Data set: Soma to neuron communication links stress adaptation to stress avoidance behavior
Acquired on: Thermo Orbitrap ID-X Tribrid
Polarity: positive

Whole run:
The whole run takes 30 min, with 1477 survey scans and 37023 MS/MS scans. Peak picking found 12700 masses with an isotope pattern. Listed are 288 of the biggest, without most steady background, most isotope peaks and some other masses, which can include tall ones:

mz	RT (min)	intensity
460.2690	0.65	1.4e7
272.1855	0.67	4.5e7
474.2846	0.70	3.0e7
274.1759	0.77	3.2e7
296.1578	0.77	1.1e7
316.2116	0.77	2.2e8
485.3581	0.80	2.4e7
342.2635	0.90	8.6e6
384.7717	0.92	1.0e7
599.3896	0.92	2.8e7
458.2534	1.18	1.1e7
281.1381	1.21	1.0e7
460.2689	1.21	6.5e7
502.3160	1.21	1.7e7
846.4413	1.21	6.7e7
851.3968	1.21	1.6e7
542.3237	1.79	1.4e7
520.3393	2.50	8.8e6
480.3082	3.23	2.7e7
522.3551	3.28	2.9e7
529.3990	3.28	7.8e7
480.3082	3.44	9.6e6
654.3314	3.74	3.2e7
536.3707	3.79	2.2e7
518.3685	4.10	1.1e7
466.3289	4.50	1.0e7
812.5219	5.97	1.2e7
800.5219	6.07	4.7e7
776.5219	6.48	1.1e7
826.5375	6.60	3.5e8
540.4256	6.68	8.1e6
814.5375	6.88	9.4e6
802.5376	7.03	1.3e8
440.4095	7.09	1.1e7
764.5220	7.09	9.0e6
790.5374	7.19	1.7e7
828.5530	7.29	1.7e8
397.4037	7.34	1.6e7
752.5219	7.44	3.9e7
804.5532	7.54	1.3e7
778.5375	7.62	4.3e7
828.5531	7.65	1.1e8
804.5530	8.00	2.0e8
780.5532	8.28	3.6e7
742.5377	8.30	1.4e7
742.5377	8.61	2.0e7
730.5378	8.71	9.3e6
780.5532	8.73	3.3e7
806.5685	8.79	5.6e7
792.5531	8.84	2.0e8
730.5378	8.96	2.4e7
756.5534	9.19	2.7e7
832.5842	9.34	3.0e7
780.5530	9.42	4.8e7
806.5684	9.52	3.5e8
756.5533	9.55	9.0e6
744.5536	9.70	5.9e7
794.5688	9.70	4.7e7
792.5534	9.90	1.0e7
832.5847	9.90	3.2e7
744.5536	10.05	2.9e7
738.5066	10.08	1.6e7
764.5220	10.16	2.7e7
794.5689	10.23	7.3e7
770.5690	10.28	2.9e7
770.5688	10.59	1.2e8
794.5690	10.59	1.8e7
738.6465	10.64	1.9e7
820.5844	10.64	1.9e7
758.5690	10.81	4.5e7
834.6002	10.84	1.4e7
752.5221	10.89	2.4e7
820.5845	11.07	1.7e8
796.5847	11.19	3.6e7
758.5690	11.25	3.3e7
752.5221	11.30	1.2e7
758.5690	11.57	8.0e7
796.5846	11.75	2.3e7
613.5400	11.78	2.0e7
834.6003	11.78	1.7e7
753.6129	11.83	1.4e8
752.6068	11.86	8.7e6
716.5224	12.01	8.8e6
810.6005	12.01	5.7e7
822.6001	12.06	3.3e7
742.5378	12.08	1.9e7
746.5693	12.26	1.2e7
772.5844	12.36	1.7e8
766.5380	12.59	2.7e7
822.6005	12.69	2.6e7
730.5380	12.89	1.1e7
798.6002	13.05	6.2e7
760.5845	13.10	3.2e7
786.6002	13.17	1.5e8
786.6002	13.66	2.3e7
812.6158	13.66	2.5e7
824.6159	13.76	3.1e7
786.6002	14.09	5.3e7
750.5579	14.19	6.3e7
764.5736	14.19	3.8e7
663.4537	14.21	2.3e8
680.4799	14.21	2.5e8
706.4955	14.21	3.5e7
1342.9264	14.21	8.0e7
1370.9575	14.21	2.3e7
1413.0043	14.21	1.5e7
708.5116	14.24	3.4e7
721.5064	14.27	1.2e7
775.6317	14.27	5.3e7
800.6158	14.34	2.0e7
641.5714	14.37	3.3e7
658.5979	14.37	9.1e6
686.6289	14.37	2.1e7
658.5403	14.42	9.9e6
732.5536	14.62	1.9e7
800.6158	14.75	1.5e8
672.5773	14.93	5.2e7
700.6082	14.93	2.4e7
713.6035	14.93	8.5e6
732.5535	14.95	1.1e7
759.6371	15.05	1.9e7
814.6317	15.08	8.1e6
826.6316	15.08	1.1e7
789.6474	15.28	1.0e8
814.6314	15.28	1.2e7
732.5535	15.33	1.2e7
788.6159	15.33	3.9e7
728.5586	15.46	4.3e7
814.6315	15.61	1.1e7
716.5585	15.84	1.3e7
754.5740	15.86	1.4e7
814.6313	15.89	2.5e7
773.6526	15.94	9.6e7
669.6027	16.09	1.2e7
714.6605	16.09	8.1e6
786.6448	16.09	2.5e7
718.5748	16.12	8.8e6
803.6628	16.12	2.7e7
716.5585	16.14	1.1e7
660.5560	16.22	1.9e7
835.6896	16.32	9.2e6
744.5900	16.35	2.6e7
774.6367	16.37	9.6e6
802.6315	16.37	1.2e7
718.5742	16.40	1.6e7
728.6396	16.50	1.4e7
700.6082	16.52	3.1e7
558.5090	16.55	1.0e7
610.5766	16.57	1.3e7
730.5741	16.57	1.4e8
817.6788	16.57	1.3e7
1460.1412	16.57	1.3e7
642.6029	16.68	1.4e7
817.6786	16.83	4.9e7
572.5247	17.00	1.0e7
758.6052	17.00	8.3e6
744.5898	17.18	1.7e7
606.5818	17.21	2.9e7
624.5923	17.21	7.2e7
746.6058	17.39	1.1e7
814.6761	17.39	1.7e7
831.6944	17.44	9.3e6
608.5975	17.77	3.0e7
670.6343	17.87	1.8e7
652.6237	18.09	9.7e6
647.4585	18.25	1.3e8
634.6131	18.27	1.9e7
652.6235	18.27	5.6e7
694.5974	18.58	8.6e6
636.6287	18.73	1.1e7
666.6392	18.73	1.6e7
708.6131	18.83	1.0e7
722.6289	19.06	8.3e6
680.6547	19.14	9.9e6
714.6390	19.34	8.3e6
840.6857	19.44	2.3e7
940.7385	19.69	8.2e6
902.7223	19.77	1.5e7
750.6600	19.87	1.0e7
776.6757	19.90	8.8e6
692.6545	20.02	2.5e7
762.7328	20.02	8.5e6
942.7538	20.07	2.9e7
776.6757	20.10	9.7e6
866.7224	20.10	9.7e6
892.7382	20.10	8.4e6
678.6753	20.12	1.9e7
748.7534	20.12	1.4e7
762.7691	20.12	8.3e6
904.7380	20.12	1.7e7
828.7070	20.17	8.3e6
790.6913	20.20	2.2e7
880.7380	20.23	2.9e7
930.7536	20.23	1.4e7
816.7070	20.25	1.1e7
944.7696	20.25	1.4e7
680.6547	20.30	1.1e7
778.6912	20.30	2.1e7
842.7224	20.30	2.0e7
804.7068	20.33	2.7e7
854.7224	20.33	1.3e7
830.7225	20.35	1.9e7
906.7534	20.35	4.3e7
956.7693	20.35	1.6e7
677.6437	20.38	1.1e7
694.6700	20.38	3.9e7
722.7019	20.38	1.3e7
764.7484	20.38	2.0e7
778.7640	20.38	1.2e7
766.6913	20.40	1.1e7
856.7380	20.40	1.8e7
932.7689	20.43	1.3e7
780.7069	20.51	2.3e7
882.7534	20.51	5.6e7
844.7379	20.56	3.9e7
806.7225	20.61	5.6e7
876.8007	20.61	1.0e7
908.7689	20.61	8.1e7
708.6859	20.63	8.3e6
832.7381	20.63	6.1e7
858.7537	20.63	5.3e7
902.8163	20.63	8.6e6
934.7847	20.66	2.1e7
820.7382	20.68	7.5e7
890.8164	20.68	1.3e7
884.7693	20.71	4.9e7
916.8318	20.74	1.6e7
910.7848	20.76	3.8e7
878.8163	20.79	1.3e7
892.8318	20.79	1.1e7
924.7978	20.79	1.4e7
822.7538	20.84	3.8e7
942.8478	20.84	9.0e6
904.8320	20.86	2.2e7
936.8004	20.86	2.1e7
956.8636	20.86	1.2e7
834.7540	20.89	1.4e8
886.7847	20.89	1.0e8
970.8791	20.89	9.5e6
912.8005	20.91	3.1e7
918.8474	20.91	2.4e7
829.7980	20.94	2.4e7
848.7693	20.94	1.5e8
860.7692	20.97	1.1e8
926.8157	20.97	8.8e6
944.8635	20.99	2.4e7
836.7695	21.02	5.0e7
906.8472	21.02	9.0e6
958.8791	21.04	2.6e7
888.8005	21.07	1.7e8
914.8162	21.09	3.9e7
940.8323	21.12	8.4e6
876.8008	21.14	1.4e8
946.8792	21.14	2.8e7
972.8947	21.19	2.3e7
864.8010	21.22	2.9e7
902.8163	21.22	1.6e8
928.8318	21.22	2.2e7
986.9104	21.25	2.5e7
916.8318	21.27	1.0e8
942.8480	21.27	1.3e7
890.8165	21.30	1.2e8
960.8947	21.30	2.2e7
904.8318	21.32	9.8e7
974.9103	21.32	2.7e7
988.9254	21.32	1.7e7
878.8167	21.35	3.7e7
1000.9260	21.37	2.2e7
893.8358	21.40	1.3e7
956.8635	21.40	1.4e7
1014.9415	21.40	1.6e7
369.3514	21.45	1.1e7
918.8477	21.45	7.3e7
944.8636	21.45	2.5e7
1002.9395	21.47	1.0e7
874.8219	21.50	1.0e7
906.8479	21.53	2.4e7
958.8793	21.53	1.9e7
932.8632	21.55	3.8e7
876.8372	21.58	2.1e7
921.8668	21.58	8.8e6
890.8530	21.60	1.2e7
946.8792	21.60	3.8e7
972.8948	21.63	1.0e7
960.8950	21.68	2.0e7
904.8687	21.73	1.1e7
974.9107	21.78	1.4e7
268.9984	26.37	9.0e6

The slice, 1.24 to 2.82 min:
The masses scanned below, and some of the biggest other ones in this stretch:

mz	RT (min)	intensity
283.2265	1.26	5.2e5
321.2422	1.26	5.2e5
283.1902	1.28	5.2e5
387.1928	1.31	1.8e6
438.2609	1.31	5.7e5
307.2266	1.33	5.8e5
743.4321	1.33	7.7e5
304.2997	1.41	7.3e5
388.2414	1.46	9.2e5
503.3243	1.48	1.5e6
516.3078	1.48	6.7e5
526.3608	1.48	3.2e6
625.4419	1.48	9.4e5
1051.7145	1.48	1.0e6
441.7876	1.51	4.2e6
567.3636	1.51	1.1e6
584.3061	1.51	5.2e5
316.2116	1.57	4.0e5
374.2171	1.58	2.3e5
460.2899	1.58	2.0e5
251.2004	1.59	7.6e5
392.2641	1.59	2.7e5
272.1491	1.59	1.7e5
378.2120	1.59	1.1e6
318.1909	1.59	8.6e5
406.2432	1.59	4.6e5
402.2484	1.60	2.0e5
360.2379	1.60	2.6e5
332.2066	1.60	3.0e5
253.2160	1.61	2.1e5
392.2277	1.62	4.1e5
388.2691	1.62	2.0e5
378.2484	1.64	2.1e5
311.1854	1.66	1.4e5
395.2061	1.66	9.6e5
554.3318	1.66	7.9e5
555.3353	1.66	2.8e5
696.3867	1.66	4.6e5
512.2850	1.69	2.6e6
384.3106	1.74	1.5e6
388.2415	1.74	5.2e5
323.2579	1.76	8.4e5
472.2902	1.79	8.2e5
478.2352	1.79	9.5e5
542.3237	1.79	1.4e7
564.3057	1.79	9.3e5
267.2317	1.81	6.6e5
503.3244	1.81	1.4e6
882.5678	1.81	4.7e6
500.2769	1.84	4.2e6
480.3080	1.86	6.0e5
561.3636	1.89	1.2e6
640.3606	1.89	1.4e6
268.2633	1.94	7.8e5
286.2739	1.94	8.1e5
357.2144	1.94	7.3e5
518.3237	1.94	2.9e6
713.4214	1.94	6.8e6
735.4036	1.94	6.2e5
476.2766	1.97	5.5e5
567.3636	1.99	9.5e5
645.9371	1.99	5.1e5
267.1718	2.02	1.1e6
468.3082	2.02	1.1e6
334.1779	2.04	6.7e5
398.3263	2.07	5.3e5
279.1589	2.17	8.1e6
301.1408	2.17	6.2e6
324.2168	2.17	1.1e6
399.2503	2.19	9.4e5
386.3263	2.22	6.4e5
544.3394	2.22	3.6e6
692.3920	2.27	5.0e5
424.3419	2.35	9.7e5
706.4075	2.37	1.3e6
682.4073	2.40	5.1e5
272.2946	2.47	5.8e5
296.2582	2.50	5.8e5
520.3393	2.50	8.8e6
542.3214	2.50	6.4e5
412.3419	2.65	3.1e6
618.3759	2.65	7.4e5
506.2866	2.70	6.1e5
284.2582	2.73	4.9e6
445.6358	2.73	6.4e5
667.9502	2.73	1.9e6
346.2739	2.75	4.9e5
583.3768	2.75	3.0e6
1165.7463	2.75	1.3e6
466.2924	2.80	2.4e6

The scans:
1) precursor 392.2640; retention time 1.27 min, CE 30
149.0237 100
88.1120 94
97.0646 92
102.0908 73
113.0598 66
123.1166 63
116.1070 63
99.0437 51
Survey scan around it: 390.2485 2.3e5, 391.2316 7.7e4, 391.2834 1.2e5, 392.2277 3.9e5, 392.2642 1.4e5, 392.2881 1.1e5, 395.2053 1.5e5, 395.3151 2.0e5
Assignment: Ion formula probably C19H38NO7+. The spectrum may be mixed.
Peak assignments: 88.1120: C5H14N+ | 97.0646: C6H9O+ | 99.0437: C5H7O2+ | 102.0908: C5H12NO+ | 113.0598: C6H9O2+ | 116.1070: C6H14NO+ | 123.1166: C9H15+ | 149.0237: C8H5O3+

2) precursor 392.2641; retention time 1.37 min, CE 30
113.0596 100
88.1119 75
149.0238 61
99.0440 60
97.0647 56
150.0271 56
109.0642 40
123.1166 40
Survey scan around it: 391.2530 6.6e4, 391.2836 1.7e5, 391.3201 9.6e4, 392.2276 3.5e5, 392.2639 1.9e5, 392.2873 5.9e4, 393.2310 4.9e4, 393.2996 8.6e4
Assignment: Ion formula probably C19H38NO7+. The spectrum may be mixed.
Peak assignments: 88.1119: C5H14N+ | 97.0647: C6H9O+ | 99.0440: C5H7O2+ | 109.0642: C7H9O+ | 113.0596: C6H9O2+ | 123.1166: C9H15+ | 149.0238: C8H5O3+

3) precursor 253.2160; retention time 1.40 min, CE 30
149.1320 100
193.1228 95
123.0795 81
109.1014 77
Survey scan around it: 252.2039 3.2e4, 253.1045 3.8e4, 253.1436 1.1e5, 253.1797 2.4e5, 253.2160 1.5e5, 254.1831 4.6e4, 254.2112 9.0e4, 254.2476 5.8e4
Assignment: Composition C16H29O2+; not identified further.
Peak assignments: 109.1014: C8H13+ | 123.0795: C8H11O+ | 149.1320: C11H17+

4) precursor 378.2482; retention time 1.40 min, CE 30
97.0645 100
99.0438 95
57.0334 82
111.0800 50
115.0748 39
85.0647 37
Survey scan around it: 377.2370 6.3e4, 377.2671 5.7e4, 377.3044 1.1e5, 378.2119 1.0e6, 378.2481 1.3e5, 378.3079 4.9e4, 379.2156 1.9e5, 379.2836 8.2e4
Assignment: Composition C18H36NO7+; not identified further.
Peak assignments: 57.0334: C3H5O+ | 85.0647: C5H9O+ | 97.0645: C6H9O+ | 99.0438: C5H7O2+ | 111.0800: C7H11O+ | 115.0748: C6H11O2+

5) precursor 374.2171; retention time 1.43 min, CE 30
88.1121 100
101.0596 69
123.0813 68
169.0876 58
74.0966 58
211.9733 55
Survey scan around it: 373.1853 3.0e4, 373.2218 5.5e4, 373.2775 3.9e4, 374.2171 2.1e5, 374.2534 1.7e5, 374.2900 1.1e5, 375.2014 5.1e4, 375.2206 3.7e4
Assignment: Ion formula probably C18H32NO7+. A better scan would help confirm this. The spectrum may be mixed.
Peak assignments: 74.0966: C4H12N+ | 88.1121: C5H14N+ | 101.0596: C5H9O2+ | 169.0876: C12H11N+•

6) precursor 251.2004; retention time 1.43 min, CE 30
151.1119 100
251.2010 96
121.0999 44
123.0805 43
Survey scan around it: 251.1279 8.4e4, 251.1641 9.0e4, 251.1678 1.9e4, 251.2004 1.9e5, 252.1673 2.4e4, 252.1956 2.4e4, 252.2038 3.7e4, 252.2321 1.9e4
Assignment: Composition C16H27O2+; not identified further.
Peak assignments: 121.0999: C9H13+ | 123.0805: C8H11O+ | 151.1119: C10H15O+ | 251.2010: C16H27O2+ (precursor)

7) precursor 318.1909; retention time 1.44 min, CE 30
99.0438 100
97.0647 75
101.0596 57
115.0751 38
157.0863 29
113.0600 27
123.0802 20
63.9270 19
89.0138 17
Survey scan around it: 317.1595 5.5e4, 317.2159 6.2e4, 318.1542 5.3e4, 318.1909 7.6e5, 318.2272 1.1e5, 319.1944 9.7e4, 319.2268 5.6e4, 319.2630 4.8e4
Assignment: Ion formula probably C15H28NO6+.
Peak assignments: 97.0647: C6H9O+ | 99.0438: C5H7O2+ | 101.0596: C5H9O2+ | 113.0600: C6H9O2+ | 115.0751: C6H11O2+ | 123.0802: C8H11O+ | 157.0863: C8H13O3+

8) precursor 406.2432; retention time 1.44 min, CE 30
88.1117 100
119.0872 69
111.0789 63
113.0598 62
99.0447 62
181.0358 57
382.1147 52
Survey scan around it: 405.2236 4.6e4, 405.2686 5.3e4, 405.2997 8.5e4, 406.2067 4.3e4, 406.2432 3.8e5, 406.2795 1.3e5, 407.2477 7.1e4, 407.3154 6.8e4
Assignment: Ion formula probably C19H36NO8+. A better scan would help confirm this.
Peak assignments: 88.1117: C5H14N+ | 99.0447: C5H7O2+ | 113.0598: C6H9O2+ | 181.0358: C8H7NO4+•

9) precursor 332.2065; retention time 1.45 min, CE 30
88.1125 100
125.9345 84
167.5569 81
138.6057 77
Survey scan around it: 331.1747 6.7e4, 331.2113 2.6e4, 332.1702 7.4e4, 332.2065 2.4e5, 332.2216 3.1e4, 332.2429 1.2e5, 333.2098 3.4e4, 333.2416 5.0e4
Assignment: Ion formula probably C16H30NO6+. A better scan would help confirm this. Some main peaks are unassigned, so the spectrum may be mixed. The spectrum may be mixed.

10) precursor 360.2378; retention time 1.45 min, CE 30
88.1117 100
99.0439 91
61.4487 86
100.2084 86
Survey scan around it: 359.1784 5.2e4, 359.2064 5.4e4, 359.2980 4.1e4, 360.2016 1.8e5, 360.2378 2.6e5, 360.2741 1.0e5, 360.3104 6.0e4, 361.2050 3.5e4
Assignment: Composition C18H34NO6+; not identified further. A better scan would help confirm this. The spectrum may be mixed.
Peak assignments: 88.1117: C5H14N+ | 99.0439: C5H7O2+

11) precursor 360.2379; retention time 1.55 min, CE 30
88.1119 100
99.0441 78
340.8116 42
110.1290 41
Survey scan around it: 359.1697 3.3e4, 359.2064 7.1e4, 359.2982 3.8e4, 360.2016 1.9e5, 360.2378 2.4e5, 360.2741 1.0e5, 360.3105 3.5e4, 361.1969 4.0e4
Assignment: Ion formula probably C18H34NO6+. The spectrum may be mixed.
Peak assignments: 88.1119: C5H14N+ | 99.0441: C5H7O2+

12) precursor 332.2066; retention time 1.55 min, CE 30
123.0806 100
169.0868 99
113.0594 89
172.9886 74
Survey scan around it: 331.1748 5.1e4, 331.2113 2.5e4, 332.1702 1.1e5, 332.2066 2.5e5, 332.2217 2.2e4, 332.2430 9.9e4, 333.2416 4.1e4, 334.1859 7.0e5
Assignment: Ion formula probably C16H30NO6+. A better scan would help confirm this.
Peak assignments: 113.0594: C6H9O2+ | 123.0806: C8H11O+

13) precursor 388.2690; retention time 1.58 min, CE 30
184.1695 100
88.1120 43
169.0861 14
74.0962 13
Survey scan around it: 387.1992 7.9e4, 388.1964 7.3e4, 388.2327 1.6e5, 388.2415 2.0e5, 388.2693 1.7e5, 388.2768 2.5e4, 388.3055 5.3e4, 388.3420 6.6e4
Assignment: Ion formula probably C20H38NO6+. The spectrum may be mixed.
Peak assignments: 74.0962: C4H12N+ | 88.1120: C5H14N+ | 169.0861: C9H13O3+ | 184.1695: C11H22NO+

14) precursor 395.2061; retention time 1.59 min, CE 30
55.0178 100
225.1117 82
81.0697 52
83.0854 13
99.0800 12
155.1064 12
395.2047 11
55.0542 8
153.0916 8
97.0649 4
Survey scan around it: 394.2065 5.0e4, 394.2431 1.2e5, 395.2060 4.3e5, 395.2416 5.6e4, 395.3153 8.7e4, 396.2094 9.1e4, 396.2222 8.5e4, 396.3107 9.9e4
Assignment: Ion formula probably C21H31O7+.
Peak assignments: 55.0178: C3H3O+ | 55.0542: C4H7+ | 81.0697: C6H9+ | 83.0854: C6H11+ | 99.0800: C6H11O+ | 153.0916: C9H13O2+ | 155.1064: C9H15O2+ | 225.1117: C12H17O4+ | 395.2047: C21H31O7+ (precursor)

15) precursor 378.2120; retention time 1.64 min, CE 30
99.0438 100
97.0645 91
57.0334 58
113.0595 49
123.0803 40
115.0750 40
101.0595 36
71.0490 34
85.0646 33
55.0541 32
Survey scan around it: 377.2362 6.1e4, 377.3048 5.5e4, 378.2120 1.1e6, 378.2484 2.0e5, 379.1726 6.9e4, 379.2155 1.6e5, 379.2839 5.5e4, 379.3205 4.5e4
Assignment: Composition C17H32NO8+; not identified further.
Peak assignments: 55.0541: C4H7+ | 57.0334: C3H5O+ | 71.0490: C4H7O+ | 85.0646: C5H9O+ | 97.0645: C6H9O+ | 99.0438: C5H7O2+ | 101.0595: C5H9O2+ | 113.0595: C6H9O2+ | 115.0750: C6H11O2+ | 123.0803: C8H11O+

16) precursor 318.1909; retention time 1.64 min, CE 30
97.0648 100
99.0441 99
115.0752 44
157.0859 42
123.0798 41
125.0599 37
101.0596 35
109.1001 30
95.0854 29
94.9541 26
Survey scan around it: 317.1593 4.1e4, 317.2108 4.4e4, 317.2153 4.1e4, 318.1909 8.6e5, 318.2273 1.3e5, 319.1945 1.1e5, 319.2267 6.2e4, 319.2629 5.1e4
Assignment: Ion C15H28NO6+, likely [M+NH4]+ of C15H24O6; structure open.
Peak assignments: 95.0854: C7H11+ | 97.0648: C6H9O+ | 99.0441: C5H7O2+ | 101.0596: C5H9O2+ | 109.1001: C8H13+ | 115.0752: C6H11O2+ | 123.0798: C8H11O+ | 125.0599: C7H9O2+ | 157.0859: C8H13O3+

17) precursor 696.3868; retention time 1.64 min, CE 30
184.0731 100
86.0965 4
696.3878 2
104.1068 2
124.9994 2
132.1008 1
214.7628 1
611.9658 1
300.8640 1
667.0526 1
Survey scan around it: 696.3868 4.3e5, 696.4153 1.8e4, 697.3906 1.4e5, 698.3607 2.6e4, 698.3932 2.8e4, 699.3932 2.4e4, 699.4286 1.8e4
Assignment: Candidate ion formulas, none certain: C36H59NO10P+, score 0.69.

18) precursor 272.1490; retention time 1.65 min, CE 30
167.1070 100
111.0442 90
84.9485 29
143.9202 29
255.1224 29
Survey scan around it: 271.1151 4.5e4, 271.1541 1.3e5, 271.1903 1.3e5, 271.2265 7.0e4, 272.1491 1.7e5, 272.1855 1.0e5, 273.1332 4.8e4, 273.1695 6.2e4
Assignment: Composition C13H22NO5+; not identified further.
Peak assignments: 111.0442: C6H7O2+ | 167.1070: C10H15O2+ | 255.1224: C13H19O5+

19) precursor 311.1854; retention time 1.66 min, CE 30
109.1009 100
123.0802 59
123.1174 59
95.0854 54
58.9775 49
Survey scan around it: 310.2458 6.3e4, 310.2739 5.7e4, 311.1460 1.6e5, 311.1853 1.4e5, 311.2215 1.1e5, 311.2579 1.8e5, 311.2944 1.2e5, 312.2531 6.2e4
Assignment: Ion formula probably C17H27O5+. A better scan would help confirm this. The spectrum may be mixed.
Peak assignments: 95.0854: C7H11+ | 109.1009: C8H13+ | 123.0802: C8H11O+ | 123.1174: C9H15+

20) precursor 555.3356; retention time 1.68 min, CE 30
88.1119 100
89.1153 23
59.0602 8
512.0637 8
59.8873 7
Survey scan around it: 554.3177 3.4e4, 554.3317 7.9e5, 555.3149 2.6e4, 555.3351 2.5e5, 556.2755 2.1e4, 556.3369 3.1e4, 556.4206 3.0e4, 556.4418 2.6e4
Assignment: By mass alone: 88.1119 C5H14N+, 59.0602 C2H7N2+.

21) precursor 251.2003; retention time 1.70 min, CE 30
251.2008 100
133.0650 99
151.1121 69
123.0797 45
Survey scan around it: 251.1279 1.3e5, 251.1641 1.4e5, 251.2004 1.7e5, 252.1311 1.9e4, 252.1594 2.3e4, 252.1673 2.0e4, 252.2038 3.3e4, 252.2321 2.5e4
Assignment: Composition C16H27O2+; not identified further.
Peak assignments: 123.0797: C8H11O+ | 133.0650: C9H9O+ | 151.1121: C10H15O+ | 251.2008: C16H27O2+ (precursor)

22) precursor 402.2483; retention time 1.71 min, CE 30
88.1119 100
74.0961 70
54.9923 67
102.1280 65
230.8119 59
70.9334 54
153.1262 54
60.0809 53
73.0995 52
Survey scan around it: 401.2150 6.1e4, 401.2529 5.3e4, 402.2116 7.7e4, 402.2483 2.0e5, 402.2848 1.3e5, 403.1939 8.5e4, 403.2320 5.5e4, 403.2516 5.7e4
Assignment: Ion formula probably C20H36NO7+. A better scan would help confirm this. The spectrum may be mixed.
Peak assignments: 60.0809: C3H10N+ | 74.0961: C4H12N+ | 88.1119: C5H14N+ | 102.1280: C6H16N+ | 153.1262: C10H17O+

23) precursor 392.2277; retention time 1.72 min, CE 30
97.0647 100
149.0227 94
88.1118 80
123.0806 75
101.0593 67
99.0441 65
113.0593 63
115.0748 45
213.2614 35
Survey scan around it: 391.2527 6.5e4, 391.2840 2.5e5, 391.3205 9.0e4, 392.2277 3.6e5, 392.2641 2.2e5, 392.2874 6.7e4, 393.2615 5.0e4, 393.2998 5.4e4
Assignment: Ion formula probably C18H34NO8+. A better scan would help confirm this. The spectrum may be mixed.
Peak assignments: 88.1118: C5H14N+ | 97.0647: C6H9O+ | 99.0441: C5H7O2+ | 101.0593: C5H9O2+ | 113.0593: C6H9O2+ | 115.0748: C6H11O2+ | 123.0806: C8H11O+ | 149.0227: C8H5O3+

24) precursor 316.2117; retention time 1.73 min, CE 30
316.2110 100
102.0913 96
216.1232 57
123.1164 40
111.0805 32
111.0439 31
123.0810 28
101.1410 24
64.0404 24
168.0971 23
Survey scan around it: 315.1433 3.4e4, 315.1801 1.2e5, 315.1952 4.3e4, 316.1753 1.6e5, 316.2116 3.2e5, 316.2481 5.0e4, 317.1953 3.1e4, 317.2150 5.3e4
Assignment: Ion formula probably C16H30NO5+.
Peak assignments: 102.0913: C5H12NO+ | 111.0439: C6H7O2+ | 111.0805: C7H11O+ | 123.0810: C8H11O+ | 123.1164: C9H15+ | 216.1232: C10H18NO4+ | 316.2110: C16H30NO5+ (precursor)

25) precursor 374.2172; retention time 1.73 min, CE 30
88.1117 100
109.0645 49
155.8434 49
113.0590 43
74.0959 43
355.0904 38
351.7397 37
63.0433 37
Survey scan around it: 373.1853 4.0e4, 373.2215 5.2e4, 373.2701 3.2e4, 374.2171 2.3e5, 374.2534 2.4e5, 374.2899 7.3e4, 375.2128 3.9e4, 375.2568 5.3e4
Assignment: Ion formula probably C18H32NO7+. A better scan would help confirm this. The spectrum may be mixed.
Peak assignments: 63.0433: C2H7O2+ | 74.0959: C4H12N+ | 88.1117: C5H14N+ | 109.0645: C7H9O+ | 113.0590: C6H9O2+

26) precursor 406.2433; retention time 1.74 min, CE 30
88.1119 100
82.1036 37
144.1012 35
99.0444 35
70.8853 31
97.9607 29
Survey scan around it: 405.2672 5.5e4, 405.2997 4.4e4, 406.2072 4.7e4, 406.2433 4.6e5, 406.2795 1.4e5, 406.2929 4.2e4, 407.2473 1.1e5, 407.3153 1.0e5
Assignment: Ion formula probably C19H36NO8+. A better scan would help confirm this.
Peak assignments: 88.1119: C5H14N+ | 99.0444: C5H7O2+ | 144.1012: C7H14NO2+

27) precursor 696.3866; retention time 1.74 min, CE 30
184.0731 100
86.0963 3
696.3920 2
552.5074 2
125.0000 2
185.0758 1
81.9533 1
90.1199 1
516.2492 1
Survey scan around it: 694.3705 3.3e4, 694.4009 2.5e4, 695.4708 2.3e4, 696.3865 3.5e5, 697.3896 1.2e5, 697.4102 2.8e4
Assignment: Candidate ion formulas, none certain: C41H55NNaO7+, score 0.17.

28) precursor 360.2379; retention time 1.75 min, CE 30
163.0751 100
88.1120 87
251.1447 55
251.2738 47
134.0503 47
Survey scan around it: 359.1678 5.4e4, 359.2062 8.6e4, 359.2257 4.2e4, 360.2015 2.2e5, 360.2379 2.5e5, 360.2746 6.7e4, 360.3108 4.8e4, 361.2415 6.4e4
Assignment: Ion formula probably C18H34NO6+. A better scan would help confirm this. The spectrum may be mixed.
Peak assignments: 88.1120: C5H14N+ | 163.0751: C10H11O2+
Candidates for C18H33NO6 [M+H]+, with the chance of each: OCC1NC(C(O)CCCCC2CCCC3(CCCO3)O2)C(O)C1O (14%) | something else (86%)

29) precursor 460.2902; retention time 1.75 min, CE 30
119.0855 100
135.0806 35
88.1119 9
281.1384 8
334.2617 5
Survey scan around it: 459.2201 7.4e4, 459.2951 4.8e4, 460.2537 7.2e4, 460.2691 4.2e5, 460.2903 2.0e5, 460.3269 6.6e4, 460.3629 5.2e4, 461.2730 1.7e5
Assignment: By mass alone: 135.0806 C9H11O+, 119.0855 C9H11+, 88.1119 C5H14N+. The spectrum may be mixed.

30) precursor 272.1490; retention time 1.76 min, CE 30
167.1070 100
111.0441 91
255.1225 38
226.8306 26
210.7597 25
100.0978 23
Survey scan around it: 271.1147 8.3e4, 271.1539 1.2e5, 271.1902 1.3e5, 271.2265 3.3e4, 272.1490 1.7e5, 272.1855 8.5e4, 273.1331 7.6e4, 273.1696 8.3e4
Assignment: Ion C13H22NO5+, likely [M+NH4]+ of C13H18O5; structure open.
Peak assignments: 111.0441: C6H7O2+ | 167.1070: C10H15O2+ | 255.1225: C13H19O5+

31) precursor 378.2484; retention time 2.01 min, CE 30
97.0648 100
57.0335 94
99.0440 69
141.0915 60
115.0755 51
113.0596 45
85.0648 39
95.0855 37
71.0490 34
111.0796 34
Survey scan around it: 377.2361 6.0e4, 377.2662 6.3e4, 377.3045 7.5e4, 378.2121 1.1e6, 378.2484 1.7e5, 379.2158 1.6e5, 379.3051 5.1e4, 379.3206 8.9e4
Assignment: Ion C18H36NO7+, likely [M+NH4]+ of C18H32O7; structure open.
Peak assignments: 57.0335: C3H5O+ | 71.0490: C4H7O+ | 85.0648: C5H9O+ | 95.0855: C7H11+ | 97.0648: C6H9O+ | 99.0440: C5H7O2+ | 111.0796: C7H11O+ | 113.0596: C6H9O2+ | 115.0755: C6H11O2+ | 141.0915: C8H13O2+
Candidates for C18H32O7 [M+NH4]+, with the chance of each: C=CCOCC(O)COCC(COCC=C)OCC(O)COCC=C (18%) | C=CCOC(COCC1COC(C)(C)O1)COCC1COC(C)(C)O1 (6%) | C=CCOCC(COCC1COC(C)(C)O1)OCC1COC(C)(C)O1 (4%) | something else (72%)

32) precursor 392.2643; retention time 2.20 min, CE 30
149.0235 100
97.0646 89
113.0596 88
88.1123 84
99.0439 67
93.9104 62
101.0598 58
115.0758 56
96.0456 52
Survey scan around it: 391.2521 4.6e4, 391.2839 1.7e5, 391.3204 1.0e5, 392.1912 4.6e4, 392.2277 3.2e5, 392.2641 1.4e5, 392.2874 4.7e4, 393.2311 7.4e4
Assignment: Ion formula probably C19H38NO7+. The spectrum may be mixed.
Peak assignments: 88.1123: C5H14N+ | 97.0646: C6H9O+ | 99.0439: C5H7O2+ | 101.0598: C5H9O2+ | 113.0596: C6H9O2+ | 115.0758: C6H11O2+ | 149.0235: C8H5O3+

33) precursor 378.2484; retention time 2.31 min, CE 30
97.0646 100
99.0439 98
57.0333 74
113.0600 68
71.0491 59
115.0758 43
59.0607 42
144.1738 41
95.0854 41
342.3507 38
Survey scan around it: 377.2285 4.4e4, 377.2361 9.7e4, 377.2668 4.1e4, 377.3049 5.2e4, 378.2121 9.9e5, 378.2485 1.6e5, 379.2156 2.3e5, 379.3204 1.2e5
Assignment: Composition C18H36NO7+; not identified further.
Peak assignments: 57.0333: C3H5O+ | 71.0491: C4H7O+ | 95.0854: C7H11+ | 97.0646: C6H9O+ | 99.0439: C5H7O2+ | 113.0600: C6H9O2+ | 115.0758: C6H11O2+

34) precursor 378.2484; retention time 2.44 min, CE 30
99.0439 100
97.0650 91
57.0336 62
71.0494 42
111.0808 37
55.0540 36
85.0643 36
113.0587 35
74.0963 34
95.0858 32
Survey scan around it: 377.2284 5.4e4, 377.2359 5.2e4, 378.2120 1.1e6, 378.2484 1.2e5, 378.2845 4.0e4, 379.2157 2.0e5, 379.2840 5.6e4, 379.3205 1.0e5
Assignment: Ion formula probably C18H36NO7+. The spectrum may be mixed.
Peak assignments: 55.0540: C4H7+ | 57.0336: C3H5O+ | 71.0494: C4H7O+ | 85.0643: C5H9O+ | 95.0858: C7H11+ | 97.0650: C6H9O+ | 99.0439: C5H7O2+ | 111.0808: C7H11O+ | 113.0587: C6H9O2+

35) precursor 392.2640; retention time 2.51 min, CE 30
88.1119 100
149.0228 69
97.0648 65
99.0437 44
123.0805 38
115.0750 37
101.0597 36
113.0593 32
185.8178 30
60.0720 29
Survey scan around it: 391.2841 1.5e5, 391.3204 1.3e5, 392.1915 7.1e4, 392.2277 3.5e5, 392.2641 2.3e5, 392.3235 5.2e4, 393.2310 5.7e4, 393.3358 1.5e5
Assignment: Ion formula probably C19H38NO7+. The spectrum may be mixed.
Peak assignments: 88.1119: C5H14N+ | 97.0648: C6H9O+ | 99.0437: C5H7O2+ | 101.0597: C5H9O2+ | 113.0593: C6H9O2+ | 115.0750: C6H11O2+ | 123.0805: C8H11O+ | 149.0228: C8H5O3+

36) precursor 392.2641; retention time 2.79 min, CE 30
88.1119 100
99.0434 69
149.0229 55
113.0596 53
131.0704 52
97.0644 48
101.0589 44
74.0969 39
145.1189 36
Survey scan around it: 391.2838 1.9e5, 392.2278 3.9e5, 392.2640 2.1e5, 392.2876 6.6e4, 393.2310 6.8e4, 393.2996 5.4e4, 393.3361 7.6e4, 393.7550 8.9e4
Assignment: Ion formula probably C19H38NO7+. The spectrum may be mixed.
Peak assignments: 74.0969: C4H12N+ | 88.1119: C5H14N+ | 97.0644: C6H9O+ | 99.0434: C5H7O2+ | 101.0589: C5H9O2+ | 113.0596: C6H9O2+ | 131.0704: C6H11O3+ | 149.0229: C8H5O3+

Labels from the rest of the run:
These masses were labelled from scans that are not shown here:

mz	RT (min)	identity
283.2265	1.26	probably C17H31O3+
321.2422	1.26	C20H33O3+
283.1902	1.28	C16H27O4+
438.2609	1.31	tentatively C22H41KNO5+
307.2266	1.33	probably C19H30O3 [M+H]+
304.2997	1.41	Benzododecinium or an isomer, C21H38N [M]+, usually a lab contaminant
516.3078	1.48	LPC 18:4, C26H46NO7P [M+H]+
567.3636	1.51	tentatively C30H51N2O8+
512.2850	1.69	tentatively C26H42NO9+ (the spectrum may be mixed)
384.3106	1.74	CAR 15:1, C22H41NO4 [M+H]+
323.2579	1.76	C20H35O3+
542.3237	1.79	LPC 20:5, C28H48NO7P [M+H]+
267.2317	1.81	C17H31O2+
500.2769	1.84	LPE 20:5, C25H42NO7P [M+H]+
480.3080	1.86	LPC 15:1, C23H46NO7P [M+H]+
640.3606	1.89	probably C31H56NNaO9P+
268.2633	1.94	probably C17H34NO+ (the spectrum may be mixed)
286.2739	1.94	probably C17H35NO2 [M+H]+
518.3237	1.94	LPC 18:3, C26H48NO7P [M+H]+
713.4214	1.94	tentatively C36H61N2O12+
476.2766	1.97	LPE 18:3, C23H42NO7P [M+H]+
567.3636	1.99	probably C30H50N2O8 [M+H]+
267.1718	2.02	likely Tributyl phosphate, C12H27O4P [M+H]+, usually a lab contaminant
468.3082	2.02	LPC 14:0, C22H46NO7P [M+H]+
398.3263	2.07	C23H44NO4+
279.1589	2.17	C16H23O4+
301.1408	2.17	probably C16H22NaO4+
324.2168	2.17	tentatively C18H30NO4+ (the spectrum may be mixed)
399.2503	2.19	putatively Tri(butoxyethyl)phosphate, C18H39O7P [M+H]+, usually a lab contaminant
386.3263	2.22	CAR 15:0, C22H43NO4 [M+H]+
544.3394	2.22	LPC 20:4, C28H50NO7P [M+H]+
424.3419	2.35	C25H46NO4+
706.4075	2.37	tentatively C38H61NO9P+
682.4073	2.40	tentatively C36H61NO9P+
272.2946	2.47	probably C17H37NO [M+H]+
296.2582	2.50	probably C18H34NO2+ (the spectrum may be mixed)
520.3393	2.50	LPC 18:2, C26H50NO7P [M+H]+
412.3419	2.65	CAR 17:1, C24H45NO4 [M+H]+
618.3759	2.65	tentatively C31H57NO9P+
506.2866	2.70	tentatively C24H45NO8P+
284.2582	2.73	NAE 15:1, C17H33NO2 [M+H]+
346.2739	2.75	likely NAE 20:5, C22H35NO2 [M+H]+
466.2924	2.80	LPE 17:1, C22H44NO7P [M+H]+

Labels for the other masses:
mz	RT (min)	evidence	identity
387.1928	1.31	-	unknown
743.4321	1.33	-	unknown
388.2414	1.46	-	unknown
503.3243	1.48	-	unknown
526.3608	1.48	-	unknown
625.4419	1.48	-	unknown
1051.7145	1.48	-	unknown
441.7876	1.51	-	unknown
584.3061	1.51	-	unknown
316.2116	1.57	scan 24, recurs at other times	tentatively C16H30NO5+ (perhaps background, or a peak's tail)
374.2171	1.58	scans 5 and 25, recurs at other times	tentatively C18H32NO7+ (the spectrum may be mixed) (perhaps background, or a peak's tail)
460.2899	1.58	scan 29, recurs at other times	unknown (perhaps background, or a peak's tail)
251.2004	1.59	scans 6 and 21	C16H27O2+
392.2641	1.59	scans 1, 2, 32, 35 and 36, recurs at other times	tentatively C19H38NO7+ (the spectrum may be mixed) (perhaps background, or a peak's tail)
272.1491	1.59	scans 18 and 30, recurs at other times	probably C13H18O5 [M+NH4]+ (perhaps background, or a peak's tail)
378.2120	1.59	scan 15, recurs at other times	C17H32NO8+ (perhaps background, or a peak's tail)
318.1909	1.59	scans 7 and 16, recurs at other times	probably C15H24O6 [M+NH4]+ (perhaps background, or a peak's tail)
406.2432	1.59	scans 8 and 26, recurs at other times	tentatively C19H36NO8+ (perhaps background, or a peak's tail)
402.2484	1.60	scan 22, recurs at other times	tentatively C20H36NO7+ (the spectrum may be mixed) (perhaps background, or a peak's tail)
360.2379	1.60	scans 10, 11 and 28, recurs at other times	probably C18H34NO6+ (the spectrum may be mixed) (perhaps background, or a peak's tail)
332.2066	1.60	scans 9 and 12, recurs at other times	tentatively C16H30NO6+ (the spectrum may be mixed) (perhaps background, or a peak's tail)
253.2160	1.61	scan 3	C16H29O2+
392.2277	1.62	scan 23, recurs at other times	tentatively C18H34NO8+ (the spectrum may be mixed) (perhaps background, or a peak's tail)
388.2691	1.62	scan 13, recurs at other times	tentatively C20H38NO6+ (the spectrum may be mixed) (perhaps background, or a peak's tail)
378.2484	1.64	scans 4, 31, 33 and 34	probably C18H32O7 [M+NH4]+
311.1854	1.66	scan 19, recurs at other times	tentatively C17H27O5+ (the spectrum may be mixed) (perhaps background, or a peak's tail)
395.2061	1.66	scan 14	tentatively C21H31O7+
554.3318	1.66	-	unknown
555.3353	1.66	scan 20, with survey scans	probably an isotope peak of 554.3318
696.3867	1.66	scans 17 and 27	unknown
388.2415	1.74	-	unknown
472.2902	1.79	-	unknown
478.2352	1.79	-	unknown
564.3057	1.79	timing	probably [M+Na]+ of the molecule that gives 542.3237 (LPC 20:5)
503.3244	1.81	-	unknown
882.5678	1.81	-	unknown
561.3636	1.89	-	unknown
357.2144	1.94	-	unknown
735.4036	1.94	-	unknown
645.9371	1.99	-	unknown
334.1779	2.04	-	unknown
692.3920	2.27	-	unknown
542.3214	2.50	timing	probably [M+Na]+ of the molecule that gives 520.3393 (LPC 18:2)
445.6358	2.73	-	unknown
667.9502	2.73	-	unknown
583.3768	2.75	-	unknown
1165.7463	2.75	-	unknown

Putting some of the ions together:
- At 1.79 min, 2 masses probably come from one molecule, LPC 20:5 (C28H48NO7P): 542.3237 [M+H]+ and 564.3057 [M+Na]+.
- At 2.50 min, 2 masses probably come from one molecule, LPC 18:2 (C26H50NO7P): 520.3393 [M+H]+ and 542.3214 [M+Na]+.